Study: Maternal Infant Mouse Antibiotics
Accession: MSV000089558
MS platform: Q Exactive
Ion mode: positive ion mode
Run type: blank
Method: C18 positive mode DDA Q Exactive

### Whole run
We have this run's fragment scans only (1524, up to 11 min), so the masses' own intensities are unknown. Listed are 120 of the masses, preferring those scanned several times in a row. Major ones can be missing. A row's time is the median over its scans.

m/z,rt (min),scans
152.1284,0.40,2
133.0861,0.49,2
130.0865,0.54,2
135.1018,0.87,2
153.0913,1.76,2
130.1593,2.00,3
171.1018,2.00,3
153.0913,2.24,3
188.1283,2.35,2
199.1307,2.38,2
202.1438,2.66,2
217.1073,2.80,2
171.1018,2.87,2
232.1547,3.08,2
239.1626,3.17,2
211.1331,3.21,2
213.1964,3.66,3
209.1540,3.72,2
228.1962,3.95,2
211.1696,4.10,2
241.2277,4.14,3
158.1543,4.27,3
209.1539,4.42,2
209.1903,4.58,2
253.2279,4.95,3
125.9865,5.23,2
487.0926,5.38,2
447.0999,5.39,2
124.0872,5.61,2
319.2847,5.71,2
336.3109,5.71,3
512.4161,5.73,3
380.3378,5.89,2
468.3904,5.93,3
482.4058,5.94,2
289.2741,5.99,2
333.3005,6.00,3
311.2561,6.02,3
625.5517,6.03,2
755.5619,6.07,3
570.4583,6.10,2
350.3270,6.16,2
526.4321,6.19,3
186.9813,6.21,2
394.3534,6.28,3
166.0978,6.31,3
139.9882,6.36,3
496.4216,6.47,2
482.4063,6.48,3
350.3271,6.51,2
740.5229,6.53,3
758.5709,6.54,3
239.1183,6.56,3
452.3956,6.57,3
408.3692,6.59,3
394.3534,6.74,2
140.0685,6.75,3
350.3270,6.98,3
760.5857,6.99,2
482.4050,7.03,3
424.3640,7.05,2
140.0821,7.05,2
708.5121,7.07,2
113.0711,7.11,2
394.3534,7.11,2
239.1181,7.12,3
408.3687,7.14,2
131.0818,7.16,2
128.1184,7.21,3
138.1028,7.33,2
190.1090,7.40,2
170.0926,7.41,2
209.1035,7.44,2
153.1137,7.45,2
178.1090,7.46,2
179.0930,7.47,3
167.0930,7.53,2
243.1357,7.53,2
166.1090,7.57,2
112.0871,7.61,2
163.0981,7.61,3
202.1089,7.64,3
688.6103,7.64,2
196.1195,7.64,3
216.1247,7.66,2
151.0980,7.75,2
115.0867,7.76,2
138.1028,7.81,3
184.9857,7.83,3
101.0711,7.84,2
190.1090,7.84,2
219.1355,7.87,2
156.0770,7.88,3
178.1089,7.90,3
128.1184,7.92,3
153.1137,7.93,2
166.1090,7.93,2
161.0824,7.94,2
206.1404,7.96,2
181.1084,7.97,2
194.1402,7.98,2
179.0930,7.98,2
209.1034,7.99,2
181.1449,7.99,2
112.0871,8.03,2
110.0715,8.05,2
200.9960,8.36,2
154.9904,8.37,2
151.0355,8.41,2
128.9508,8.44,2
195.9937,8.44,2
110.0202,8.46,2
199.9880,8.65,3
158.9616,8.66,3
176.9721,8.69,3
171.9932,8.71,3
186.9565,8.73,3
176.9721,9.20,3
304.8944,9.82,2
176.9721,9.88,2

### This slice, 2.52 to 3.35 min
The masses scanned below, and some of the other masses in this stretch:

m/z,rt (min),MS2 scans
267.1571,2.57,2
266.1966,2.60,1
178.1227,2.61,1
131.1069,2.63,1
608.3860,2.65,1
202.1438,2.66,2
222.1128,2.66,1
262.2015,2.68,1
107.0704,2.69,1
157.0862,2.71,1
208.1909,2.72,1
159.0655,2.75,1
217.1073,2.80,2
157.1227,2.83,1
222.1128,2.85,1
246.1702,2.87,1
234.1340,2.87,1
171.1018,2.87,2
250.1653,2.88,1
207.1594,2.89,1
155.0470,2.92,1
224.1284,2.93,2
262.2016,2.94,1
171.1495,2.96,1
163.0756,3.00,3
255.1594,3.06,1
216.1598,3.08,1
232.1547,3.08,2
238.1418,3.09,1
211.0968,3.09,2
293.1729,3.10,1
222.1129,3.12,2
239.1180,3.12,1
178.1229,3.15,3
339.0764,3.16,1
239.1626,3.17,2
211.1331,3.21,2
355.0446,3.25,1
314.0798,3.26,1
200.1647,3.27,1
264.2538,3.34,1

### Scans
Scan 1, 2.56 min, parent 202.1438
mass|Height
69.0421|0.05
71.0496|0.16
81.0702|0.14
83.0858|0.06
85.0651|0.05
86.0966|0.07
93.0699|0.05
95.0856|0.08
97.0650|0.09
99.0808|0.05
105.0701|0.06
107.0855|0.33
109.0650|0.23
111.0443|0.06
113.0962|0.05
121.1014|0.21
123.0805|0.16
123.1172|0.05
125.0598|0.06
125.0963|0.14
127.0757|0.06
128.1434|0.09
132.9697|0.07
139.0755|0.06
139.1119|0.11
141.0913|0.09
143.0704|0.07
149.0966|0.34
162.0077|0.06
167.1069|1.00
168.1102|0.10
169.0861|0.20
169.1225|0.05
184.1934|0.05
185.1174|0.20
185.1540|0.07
Ion C10H20NO3+, likely [M+NH4]+ of C10H16O3; structure open. Estimated probability 0.91.
Peak formulas, by exact mass: m/z 185.1174 C10H17O3+ (NH3 lost) | m/z 167.1069 C10H15O2+ (H2O + NH3 lost) | m/z 149.0966 C10H13O+ (2 H2O + NH3 lost) | m/z 143.0704 C7H11O3+ (C3H9N lost) | m/z 141.0913 C8H13O2+ (C2H7NO lost) | m/z 139.1119 C9H15O+ (CH5NO2 lost) | m/z 139.0755 C8H11O2+ | m/z 127.0757 C7H11O2+ (C3H9NO lost) | m/z 125.0963 C8H13O+ (C2H7NO2 lost) | m/z 125.0598 C7H9O2+ | m/z 123.1172 C9H15+ (CH5NO3 lost) | m/z 123.0805 C8H11O+ | m/z 121.1014 C9H13+ | m/z 113.0962 C7H13O+ (C3H7NO2 lost) | m/z 111.0443 C6H7O2+ | m/z 109.0650 C7H9O+ | m/z 107.0855 C8H11+ | m/z 105.0701 C8H9+ | m/z 99.0808 C6H11O+ | m/z 97.0650 C6H9O+ | m/z 95.0856 C7H11+ | m/z 93.0699 C7H9+ | m/z 85.0651 C5H9O+ | m/z 83.0858 C6H11+ | m/z 81.0702 C6H9+ | m/z 71.0496 C4H7O+

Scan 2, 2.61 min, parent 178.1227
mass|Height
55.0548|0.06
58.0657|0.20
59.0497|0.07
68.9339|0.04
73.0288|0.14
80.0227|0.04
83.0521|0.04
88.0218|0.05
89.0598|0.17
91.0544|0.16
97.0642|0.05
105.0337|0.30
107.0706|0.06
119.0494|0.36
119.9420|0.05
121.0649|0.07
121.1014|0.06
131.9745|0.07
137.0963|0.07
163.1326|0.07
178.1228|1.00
The ion is C11H16NO+. Estimated probability 1.00.
Peak formulas, by exact mass: m/z 178.1228 precursor | m/z 137.0963 C9H13O+ (C2H3N lost) | m/z 121.1014 C9H13+ (C2H3NO lost) | m/z 121.0649 C8H9O+ (C3H7N lost) | m/z 119.0494 C8H7O+ (C3H9N lost) | m/z 105.0337 C7H5O+ (C4H11N lost) | m/z 97.0642 C6H9O+ (C5H7N lost) | m/z 91.0544 C7H7+ (C4H9NO lost) | m/z 59.0497 C3H7O+ | m/z 58.0657 C3H8N+ | m/z 55.0548 C4H7+
Chance of each structure for C11H16NO [M]+: trimethyl(phenacyl)azanium, C[N+](C)(C)CC(=O)c1ccccc1 (0.32) | something else (0.68)

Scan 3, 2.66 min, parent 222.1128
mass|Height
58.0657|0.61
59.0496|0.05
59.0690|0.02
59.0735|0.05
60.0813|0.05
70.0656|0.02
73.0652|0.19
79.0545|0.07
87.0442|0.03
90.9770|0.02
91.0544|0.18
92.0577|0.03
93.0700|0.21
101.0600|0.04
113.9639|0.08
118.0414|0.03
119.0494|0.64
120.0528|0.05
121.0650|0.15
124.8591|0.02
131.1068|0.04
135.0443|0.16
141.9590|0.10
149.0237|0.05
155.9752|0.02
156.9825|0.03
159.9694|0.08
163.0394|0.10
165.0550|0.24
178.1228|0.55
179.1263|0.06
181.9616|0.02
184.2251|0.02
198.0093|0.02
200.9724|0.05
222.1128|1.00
The ion is C12H16NO3+. Estimated probability 1.00.
Peak formulas, by exact mass: m/z 222.1128 precursor | m/z 178.1228 C11H16NO+ (CO2 lost) | m/z 165.0550 C9H9O3+ (C3H7N lost) | m/z 163.0394 C9H7O3+ (C3H9N lost) | m/z 149.0237 C8H5O3+ (C4H11N lost) | m/z 135.0443 C8H7O2+ (C4H9NO lost) | m/z 121.0650 C8H9O+ | m/z 119.0494 C8H7O+ | m/z 101.0600 C5H9O2+ | m/z 93.0700 C7H9+ | m/z 91.0544 C7H7+ | m/z 87.0442 C4H7O2+ | m/z 79.0545 C6H7+ | m/z 73.0652 C4H9O+ | m/z 60.0813 C3H10N+ | m/z 59.0496 C3H7O+ | m/z 58.0657 C3H8N+

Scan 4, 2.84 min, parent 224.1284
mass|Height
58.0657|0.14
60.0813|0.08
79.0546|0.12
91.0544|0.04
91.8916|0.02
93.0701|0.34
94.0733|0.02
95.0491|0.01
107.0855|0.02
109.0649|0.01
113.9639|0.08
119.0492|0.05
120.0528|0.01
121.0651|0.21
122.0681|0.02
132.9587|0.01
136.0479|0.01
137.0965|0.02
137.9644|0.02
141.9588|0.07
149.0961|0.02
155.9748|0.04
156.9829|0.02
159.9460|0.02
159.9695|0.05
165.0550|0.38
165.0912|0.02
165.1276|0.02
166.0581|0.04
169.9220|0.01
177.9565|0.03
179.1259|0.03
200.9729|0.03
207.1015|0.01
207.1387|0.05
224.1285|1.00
The ion is C12H18NO3+. Estimated probability 1.00.
Peak formulas, by exact mass: m/z 224.1285 precursor | m/z 165.1276 C11H17O+ (CHNO2 lost) | m/z 165.0912 C10H13O2+ (C2H5NO lost) | m/z 165.0550 C9H9O3+ (C3H9N lost) | m/z 149.0961 C10H13O+ (C2H5NO2 lost) | m/z 137.0965 C9H13O+ (C3H5NO2 lost) | m/z 121.0651 C8H9O+ | m/z 119.0492 C8H7O+ | m/z 107.0855 C8H11+ | m/z 93.0701 C7H9+ | m/z 91.0544 C7H7+ | m/z 79.0546 C6H7+ | m/z 60.0813 C3H10N+ | m/z 58.0657 C3H8N+

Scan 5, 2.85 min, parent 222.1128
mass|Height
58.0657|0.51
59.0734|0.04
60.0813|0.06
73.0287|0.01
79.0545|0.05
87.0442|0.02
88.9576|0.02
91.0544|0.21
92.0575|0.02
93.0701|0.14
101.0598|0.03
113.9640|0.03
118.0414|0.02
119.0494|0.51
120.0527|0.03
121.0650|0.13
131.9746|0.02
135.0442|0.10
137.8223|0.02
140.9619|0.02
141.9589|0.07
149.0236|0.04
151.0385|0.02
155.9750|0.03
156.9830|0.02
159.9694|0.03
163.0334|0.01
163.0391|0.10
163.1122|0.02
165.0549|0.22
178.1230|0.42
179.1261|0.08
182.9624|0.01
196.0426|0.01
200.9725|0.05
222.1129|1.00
The ion is C12H16NO3+. Estimated probability 1.00.
Peak formulas, by exact mass: m/z 222.1129 precursor | m/z 178.1230 C11H16NO+ (CO2 lost) | m/z 165.0549 C9H9O3+ (C3H7N lost) | m/z 163.0391 C9H7O3+ (C3H9N lost) | m/z 149.0236 C8H5O3+ (C4H11N lost) | m/z 135.0442 C8H7O2+ (C4H9NO lost) | m/z 121.0650 C8H9O+ | m/z 119.0494 C8H7O+ | m/z 101.0598 C5H9O2+ | m/z 93.0701 C7H9+ | m/z 91.0544 C7H7+ | m/z 79.0545 C6H7+ | m/z 60.0813 C3H10N+ | m/z 58.0657 C3H8N+

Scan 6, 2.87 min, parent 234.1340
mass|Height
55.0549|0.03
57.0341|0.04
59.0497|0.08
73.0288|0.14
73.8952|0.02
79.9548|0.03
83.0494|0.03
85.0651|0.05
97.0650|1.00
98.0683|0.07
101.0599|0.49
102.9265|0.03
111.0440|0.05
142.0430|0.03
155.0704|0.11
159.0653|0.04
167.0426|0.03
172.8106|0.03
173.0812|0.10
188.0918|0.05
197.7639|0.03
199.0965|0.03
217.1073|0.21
The ion is C10H20NO5+. Estimated probability 1.00.
Peak formulas, by exact mass: m/z 217.1073 C10H17O5+ (NH3 lost) | m/z 188.0918 C8H14NO4+ (C2H6O lost) | m/z 173.0812 C8H13O4+ (C2H7NO lost) | m/z 159.0653 C7H11O4+ (C3H9NO lost) | m/z 155.0704 C8H11O3+ | m/z 111.0440 C6H7O2+ | m/z 101.0599 C5H9O2+ | m/z 97.0650 C6H9O+ | m/z 85.0651 C5H9O+ | m/z 73.0288 C3H5O2+ | m/z 59.0497 C3H7O+

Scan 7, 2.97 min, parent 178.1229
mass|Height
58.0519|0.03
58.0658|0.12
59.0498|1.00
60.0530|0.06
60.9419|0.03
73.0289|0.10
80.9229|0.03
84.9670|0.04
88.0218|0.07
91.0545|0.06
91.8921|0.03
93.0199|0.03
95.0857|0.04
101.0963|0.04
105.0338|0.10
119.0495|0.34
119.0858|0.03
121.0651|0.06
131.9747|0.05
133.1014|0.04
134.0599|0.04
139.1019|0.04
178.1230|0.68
The ion is C11H16NO+. Estimated probability 1.00.
Peak formulas, by exact mass: m/z 178.1230 precursor | m/z 133.1014 C10H13+ (CH3NO lost) | m/z 121.0651 C8H9O+ (C3H7N lost) | m/z 119.0495 C8H7O+ (C3H9N lost) | m/z 105.0338 C7H5O+ (C4H11N lost) | m/z 101.0963 C6H13O+ (C5H3N lost) | m/z 95.0857 C7H11+ (C4H5NO lost) | m/z 91.0545 C7H7+ (C4H9NO lost) | m/z 59.0498 C3H7O+ | m/z 58.0658 C3H8N+
Chance of each structure for C11H16NO [M]+: (2-formylphenyl)methyl-trimethylazanium, C[N+](C)(C)Cc1ccccc1C=O (0.13) | trimethyl(phenacyl)azanium, C[N+](C)(C)CC(=O)c1ccccc1 (0.09) | [(E)-2-(4-hydroxyphenyl)ethenyl]-trimethylazanium, C[N+](C)(C)C=Cc1ccc(O)cc1 (0.03) | something else (0.75)

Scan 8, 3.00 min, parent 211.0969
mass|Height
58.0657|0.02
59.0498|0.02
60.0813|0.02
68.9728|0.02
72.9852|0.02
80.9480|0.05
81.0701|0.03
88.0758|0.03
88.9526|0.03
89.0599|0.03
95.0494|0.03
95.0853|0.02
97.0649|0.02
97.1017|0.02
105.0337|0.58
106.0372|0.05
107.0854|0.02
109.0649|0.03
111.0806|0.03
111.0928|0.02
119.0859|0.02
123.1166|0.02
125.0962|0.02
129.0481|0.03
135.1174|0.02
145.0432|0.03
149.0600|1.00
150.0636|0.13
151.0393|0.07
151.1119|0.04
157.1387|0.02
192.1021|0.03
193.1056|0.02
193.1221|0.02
Ion C11H15O4+, likely [M+H]+ of C11H14O4; structure open. Estimated probability 0.96.
Peak formulas, by exact mass: m/z 151.0393 C8H7O3+ (C3H8O lost) | m/z 149.0600 C9H9O2+ (C2H6O2 lost) | m/z 105.0337 C7H5O+
Chance of each structure for C11H14O4 [M+H]+: 2-(2-Hydroxyethoxy)ethyl benzoate, O=C(OCCOCCO)c1ccccc1 (0.55) | something else (0.45)

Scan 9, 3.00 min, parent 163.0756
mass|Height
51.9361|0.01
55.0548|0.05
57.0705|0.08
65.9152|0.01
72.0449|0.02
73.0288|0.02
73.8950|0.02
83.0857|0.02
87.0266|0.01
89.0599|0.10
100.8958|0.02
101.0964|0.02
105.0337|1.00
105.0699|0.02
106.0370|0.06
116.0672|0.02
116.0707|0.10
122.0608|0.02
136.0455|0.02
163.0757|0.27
The ion is C10H11O2+. Estimated probability 1.00.
Peak formulas, by exact mass: m/z 163.0757 precursor | m/z 105.0337 C7H5O+ (C3H6O lost) | m/z 55.0548 C4H7+
Chance of each structure for C10H10O2 [M+H]+: Benzoylacetone, CC(=O)CC(=O)c1ccccc1 (0.29) | Allyl benzoate, C=CCOC(=O)c1ccccc1 (0.10) | something else (0.61)

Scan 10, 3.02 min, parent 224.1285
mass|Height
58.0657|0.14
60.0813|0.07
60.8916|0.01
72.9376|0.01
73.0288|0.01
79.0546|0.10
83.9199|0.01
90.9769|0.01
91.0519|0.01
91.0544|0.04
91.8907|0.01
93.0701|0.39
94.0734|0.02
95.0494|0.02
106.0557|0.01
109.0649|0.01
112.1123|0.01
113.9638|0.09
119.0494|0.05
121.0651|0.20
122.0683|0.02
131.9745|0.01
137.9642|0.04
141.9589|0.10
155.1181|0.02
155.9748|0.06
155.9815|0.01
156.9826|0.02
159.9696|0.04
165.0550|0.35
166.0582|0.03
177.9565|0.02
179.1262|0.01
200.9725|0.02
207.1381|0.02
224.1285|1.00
The ion is C12H18NO3+. Estimated probability 1.00.
Peak formulas, by exact mass: m/z 224.1285 precursor | m/z 165.0550 C9H9O3+ (C3H9N lost) | m/z 121.0651 C8H9O+ | m/z 119.0494 C8H7O+ | m/z 95.0494 C6H7O+ | m/z 93.0701 C7H9+ | m/z 91.0544 C7H7+ | m/z 79.0546 C6H7+ | m/z 60.0813 C3H10N+ | m/z 58.0657 C3H8N+

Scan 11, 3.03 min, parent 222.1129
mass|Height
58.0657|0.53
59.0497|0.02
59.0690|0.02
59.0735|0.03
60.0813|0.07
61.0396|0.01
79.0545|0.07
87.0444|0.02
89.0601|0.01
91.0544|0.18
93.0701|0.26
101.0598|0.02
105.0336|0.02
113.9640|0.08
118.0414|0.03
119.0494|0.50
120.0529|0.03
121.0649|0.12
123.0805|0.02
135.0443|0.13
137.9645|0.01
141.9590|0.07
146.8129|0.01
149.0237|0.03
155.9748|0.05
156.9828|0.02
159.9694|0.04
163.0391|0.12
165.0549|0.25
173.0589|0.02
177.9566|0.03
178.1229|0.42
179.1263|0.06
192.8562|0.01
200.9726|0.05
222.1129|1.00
The ion is C12H16NO3+. Estimated probability 1.00.
Peak formulas, by exact mass: m/z 222.1129 precursor | m/z 178.1229 C11H16NO+ (CO2 lost) | m/z 165.0549 C9H9O3+ (C3H7N lost) | m/z 163.0391 C9H7O3+ (C3H9N lost) | m/z 149.0237 C8H5O3+ (C4H11N lost) | m/z 135.0443 C8H7O2+ (C4H9NO lost) | m/z 121.0649 C8H9O+ | m/z 119.0494 C8H7O+ | m/z 101.0598 C5H9O2+ | m/z 93.0701 C7H9+ | m/z 91.0544 C7H7+ | m/z 79.0545 C6H7+ | m/z 60.0813 C3H10N+ | m/z 58.0657 C3H8N+

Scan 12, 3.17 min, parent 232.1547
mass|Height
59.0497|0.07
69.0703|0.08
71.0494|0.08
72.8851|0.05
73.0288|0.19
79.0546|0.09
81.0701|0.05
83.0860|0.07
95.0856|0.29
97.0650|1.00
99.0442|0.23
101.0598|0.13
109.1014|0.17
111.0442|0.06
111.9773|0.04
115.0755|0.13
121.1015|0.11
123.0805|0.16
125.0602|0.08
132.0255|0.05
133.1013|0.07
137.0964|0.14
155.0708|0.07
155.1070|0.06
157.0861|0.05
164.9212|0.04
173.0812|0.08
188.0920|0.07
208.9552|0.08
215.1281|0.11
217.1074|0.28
The ion is C11H22NO4+. Estimated probability 1.00.
Peak formulas, by exact mass: m/z 215.1281 C11H19O4+ (NH3 lost) | m/z 188.0920 C8H14NO4+ (C3H8 lost) | m/z 173.0812 C8H13O4+ (C3H9N lost) | m/z 157.0861 C8H13O3+ (C3H9NO lost) | m/z 155.1070 C9H15O2+ (C2H7NO2 lost) | m/z 155.0708 C8H11O3+ | m/z 137.0964 C9H13O+ | m/z 133.1013 C10H13+ | m/z 125.0602 C7H9O2+ | m/z 123.0805 C8H11O+ | m/z 121.1015 C9H13+ | m/z 115.0755 C6H11O2+ | m/z 111.0442 C6H7O2+ | m/z 109.1014 C8H13+ | m/z 101.0598 C5H9O2+ | m/z 99.0442 C5H7O2+ | m/z 97.0650 C6H9O+ | m/z 95.0856 C7H11+ | m/z 83.0860 C6H11+ | m/z 81.0701 C6H9+ | m/z 79.0546 C6H7+ | m/z 73.0288 C3H5O2+ | m/z 71.0494 C4H7O+ | m/z 69.0703 C5H9+ | m/z 59.0497 C3H7O+

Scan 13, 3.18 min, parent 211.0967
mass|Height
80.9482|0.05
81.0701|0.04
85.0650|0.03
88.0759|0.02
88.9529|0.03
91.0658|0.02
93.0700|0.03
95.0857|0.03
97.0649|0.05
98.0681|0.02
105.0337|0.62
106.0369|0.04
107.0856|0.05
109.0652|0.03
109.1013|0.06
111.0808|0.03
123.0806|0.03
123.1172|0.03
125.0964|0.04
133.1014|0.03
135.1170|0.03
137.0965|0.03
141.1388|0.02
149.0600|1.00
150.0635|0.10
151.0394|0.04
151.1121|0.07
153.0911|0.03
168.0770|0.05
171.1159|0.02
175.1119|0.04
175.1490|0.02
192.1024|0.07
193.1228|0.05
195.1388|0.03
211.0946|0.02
Ion C11H15O4+, likely [M+H]+ of C11H14O4; structure open. Estimated probability 0.94. Likely class: Benzene and substituted derivatives.
Peak formulas, by exact mass: m/z 211.0946 precursor | m/z 149.0600 C9H9O2+ (C2H6O2 lost) | m/z 109.1013 C8H13+ | m/z 107.0856 C8H11+ | m/z 105.0337 C7H5O+ | m/z 97.0649 C6H9O+
Chance of each structure for C11H14O4 [M+H]+: 2-(2-Hydroxyethoxy)ethyl benzoate, O=C(OCCOCCO)c1ccccc1 (0.54) | something else (0.46)

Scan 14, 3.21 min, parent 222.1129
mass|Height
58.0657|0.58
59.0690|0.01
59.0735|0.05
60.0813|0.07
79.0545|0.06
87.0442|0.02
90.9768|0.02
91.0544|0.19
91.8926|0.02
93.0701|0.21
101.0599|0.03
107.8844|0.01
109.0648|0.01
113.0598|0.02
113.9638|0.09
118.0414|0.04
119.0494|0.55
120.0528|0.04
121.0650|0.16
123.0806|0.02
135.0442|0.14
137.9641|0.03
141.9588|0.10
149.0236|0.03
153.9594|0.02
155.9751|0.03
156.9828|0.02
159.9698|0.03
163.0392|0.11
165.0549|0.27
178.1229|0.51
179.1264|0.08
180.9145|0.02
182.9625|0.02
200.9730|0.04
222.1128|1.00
The ion is C12H16NO3+. Estimated probability 1.00.
Peak formulas, by exact mass: m/z 222.1128 precursor | m/z 178.1229 C11H16NO+ (CO2 lost) | m/z 165.0549 C9H9O3+ (C3H7N lost) | m/z 163.0392 C9H7O3+ (C3H9N lost) | m/z 149.0236 C8H5O3+ (C4H11N lost) | m/z 135.0442 C8H7O2+ (C4H9NO lost) | m/z 121.0650 C8H9O+ | m/z 119.0494 C8H7O+ | m/z 101.0599 C5H9O2+ | m/z 93.0701 C7H9+ | m/z 91.0544 C7H7+ | m/z 79.0545 C6H7+ | m/z 60.0813 C3H10N+ | m/z 58.0657 C3H8N+

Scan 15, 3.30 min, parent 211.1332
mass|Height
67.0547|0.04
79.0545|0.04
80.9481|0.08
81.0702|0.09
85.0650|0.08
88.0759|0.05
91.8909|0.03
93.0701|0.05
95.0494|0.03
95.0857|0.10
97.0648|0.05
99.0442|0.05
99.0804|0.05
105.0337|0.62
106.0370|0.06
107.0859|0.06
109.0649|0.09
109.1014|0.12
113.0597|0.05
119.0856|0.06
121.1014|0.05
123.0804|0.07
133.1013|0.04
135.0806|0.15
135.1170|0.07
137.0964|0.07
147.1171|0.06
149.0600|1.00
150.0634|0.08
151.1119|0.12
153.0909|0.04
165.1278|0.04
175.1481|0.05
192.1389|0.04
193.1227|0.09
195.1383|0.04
The ion is C12H19O3+. Estimated probability 1.00.
Peak formulas, by exact mass: m/z 193.1227 C12H17O2+ (H2O lost) | m/z 151.1119 C10H15O+ (C2H4O2 lost) | m/z 149.0600 C9H9O2+ | m/z 147.1171 C11H15+ (CH2O2 + H2O lost) | m/z 137.0964 C9H13O+ (C3H6O2 lost) | m/z 135.1170 C10H15+ (C2H4O3 lost) | m/z 135.0806 C9H11O+ (C3H8O2 lost) | m/z 133.1013 C10H13+ (C2H6O3 lost) | m/z 123.0804 C8H11O+ (C4H8O2 lost) | m/z 121.1014 C9H13+ (C3H6O3 lost) | m/z 119.0856 C9H11+ (C3H8O3 lost) | m/z 113.0597 C6H9O2+ (C6H10O lost) | m/z 109.1014 C8H13+ | m/z 109.0649 C7H9O+ | m/z 107.0859 C8H11+ | m/z 105.0337 C7H5O+ | m/z 99.0804 C6H11O+ | m/z 99.0442 C5H7O2+ | m/z 97.0648 C6H9O+ | m/z 95.0857 C7H11+ | m/z 93.0701 C7H9+ | m/z 85.0650 C5H9O+ | m/z 81.0702 C6H9+ | m/z 79.0545 C6H7+

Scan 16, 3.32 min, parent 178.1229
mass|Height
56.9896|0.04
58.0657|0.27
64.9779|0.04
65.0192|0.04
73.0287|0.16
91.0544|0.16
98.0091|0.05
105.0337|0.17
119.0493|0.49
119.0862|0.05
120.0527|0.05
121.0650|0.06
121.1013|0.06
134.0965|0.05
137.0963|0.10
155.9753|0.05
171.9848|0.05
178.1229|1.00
The ion is C11H16NO+. Estimated probability 1.00.
Peak formulas, by exact mass: m/z 178.1229 precursor | m/z 137.0963 C9H13O+ (C2H3N lost) | m/z 134.0965 C9H12N+ (C2H4O lost) | m/z 121.1013 C9H13+ (C2H3NO lost) | m/z 121.0650 C8H9O+ (C3H7N lost) | m/z 119.0862 C9H11+ (C2H5NO lost) | m/z 119.0493 C8H7O+ (C3H9N lost) | m/z 105.0337 C7H5O+ (C4H11N lost) | m/z 91.0544 C7H7+ (C4H9NO lost) | m/z 58.0657 C3H8N+
Chance of each structure for C11H16NO [M]+: trimethyl(phenacyl)azanium, C[N+](C)(C)CC(=O)c1ccccc1 (0.32) | something else (0.68)

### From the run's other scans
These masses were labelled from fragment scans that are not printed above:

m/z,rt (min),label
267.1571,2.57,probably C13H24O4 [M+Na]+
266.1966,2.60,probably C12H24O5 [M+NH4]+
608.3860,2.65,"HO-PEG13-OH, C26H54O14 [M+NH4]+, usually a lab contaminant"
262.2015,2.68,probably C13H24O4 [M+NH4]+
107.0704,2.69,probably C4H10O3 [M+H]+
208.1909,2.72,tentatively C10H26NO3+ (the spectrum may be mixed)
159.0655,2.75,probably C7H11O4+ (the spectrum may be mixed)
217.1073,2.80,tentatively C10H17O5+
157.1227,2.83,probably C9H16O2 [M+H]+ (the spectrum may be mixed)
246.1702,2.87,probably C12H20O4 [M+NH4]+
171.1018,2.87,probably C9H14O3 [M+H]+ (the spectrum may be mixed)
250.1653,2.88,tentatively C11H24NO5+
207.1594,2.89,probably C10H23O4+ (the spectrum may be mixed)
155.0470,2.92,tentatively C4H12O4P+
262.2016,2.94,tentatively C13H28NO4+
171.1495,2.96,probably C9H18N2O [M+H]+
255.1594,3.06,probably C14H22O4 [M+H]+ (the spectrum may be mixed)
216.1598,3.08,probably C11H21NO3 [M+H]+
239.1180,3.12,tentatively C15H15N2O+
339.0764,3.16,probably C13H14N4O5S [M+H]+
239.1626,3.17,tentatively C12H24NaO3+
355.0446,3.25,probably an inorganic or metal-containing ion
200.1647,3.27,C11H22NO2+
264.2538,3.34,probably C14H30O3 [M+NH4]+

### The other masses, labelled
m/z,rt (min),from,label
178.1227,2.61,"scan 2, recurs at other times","C11H16NO+ (perhaps background, or a peak's tail)"
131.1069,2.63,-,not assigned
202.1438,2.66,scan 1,probably C10H16O3 [M+NH4]+
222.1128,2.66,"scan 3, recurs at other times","C12H16NO3+ (perhaps background, or a peak's tail)"
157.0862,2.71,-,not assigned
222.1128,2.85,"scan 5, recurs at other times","C12H16NO3+ (perhaps background, or a peak's tail)"
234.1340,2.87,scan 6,C10H20NO5+
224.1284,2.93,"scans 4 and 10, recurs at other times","C12H18NO3+ (perhaps background, or a peak's tail)"
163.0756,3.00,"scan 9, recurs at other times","C10H11O2+ (perhaps background, or a peak's tail)"
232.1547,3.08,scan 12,C11H22NO4+
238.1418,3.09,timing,probably [M+Na]+ of the molecule that gives 216.1598 (C11H21NO3)
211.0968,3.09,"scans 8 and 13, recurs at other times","probably C11H14O4 [M+H]+ (perhaps background, or a peak's tail)"
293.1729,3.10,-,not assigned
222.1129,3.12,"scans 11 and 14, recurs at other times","C12H16NO3+ (perhaps background, or a peak's tail)"
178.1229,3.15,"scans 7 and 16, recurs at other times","C11H16NO+ (perhaps background, or a peak's tail)"
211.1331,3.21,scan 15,C12H19O3+
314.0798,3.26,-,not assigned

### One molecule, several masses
- At 3.08 min, 2 masses probably come from one molecule, C11H21NO3: 216.1598 [M+H]+ and 238.1418 [M+Na]+.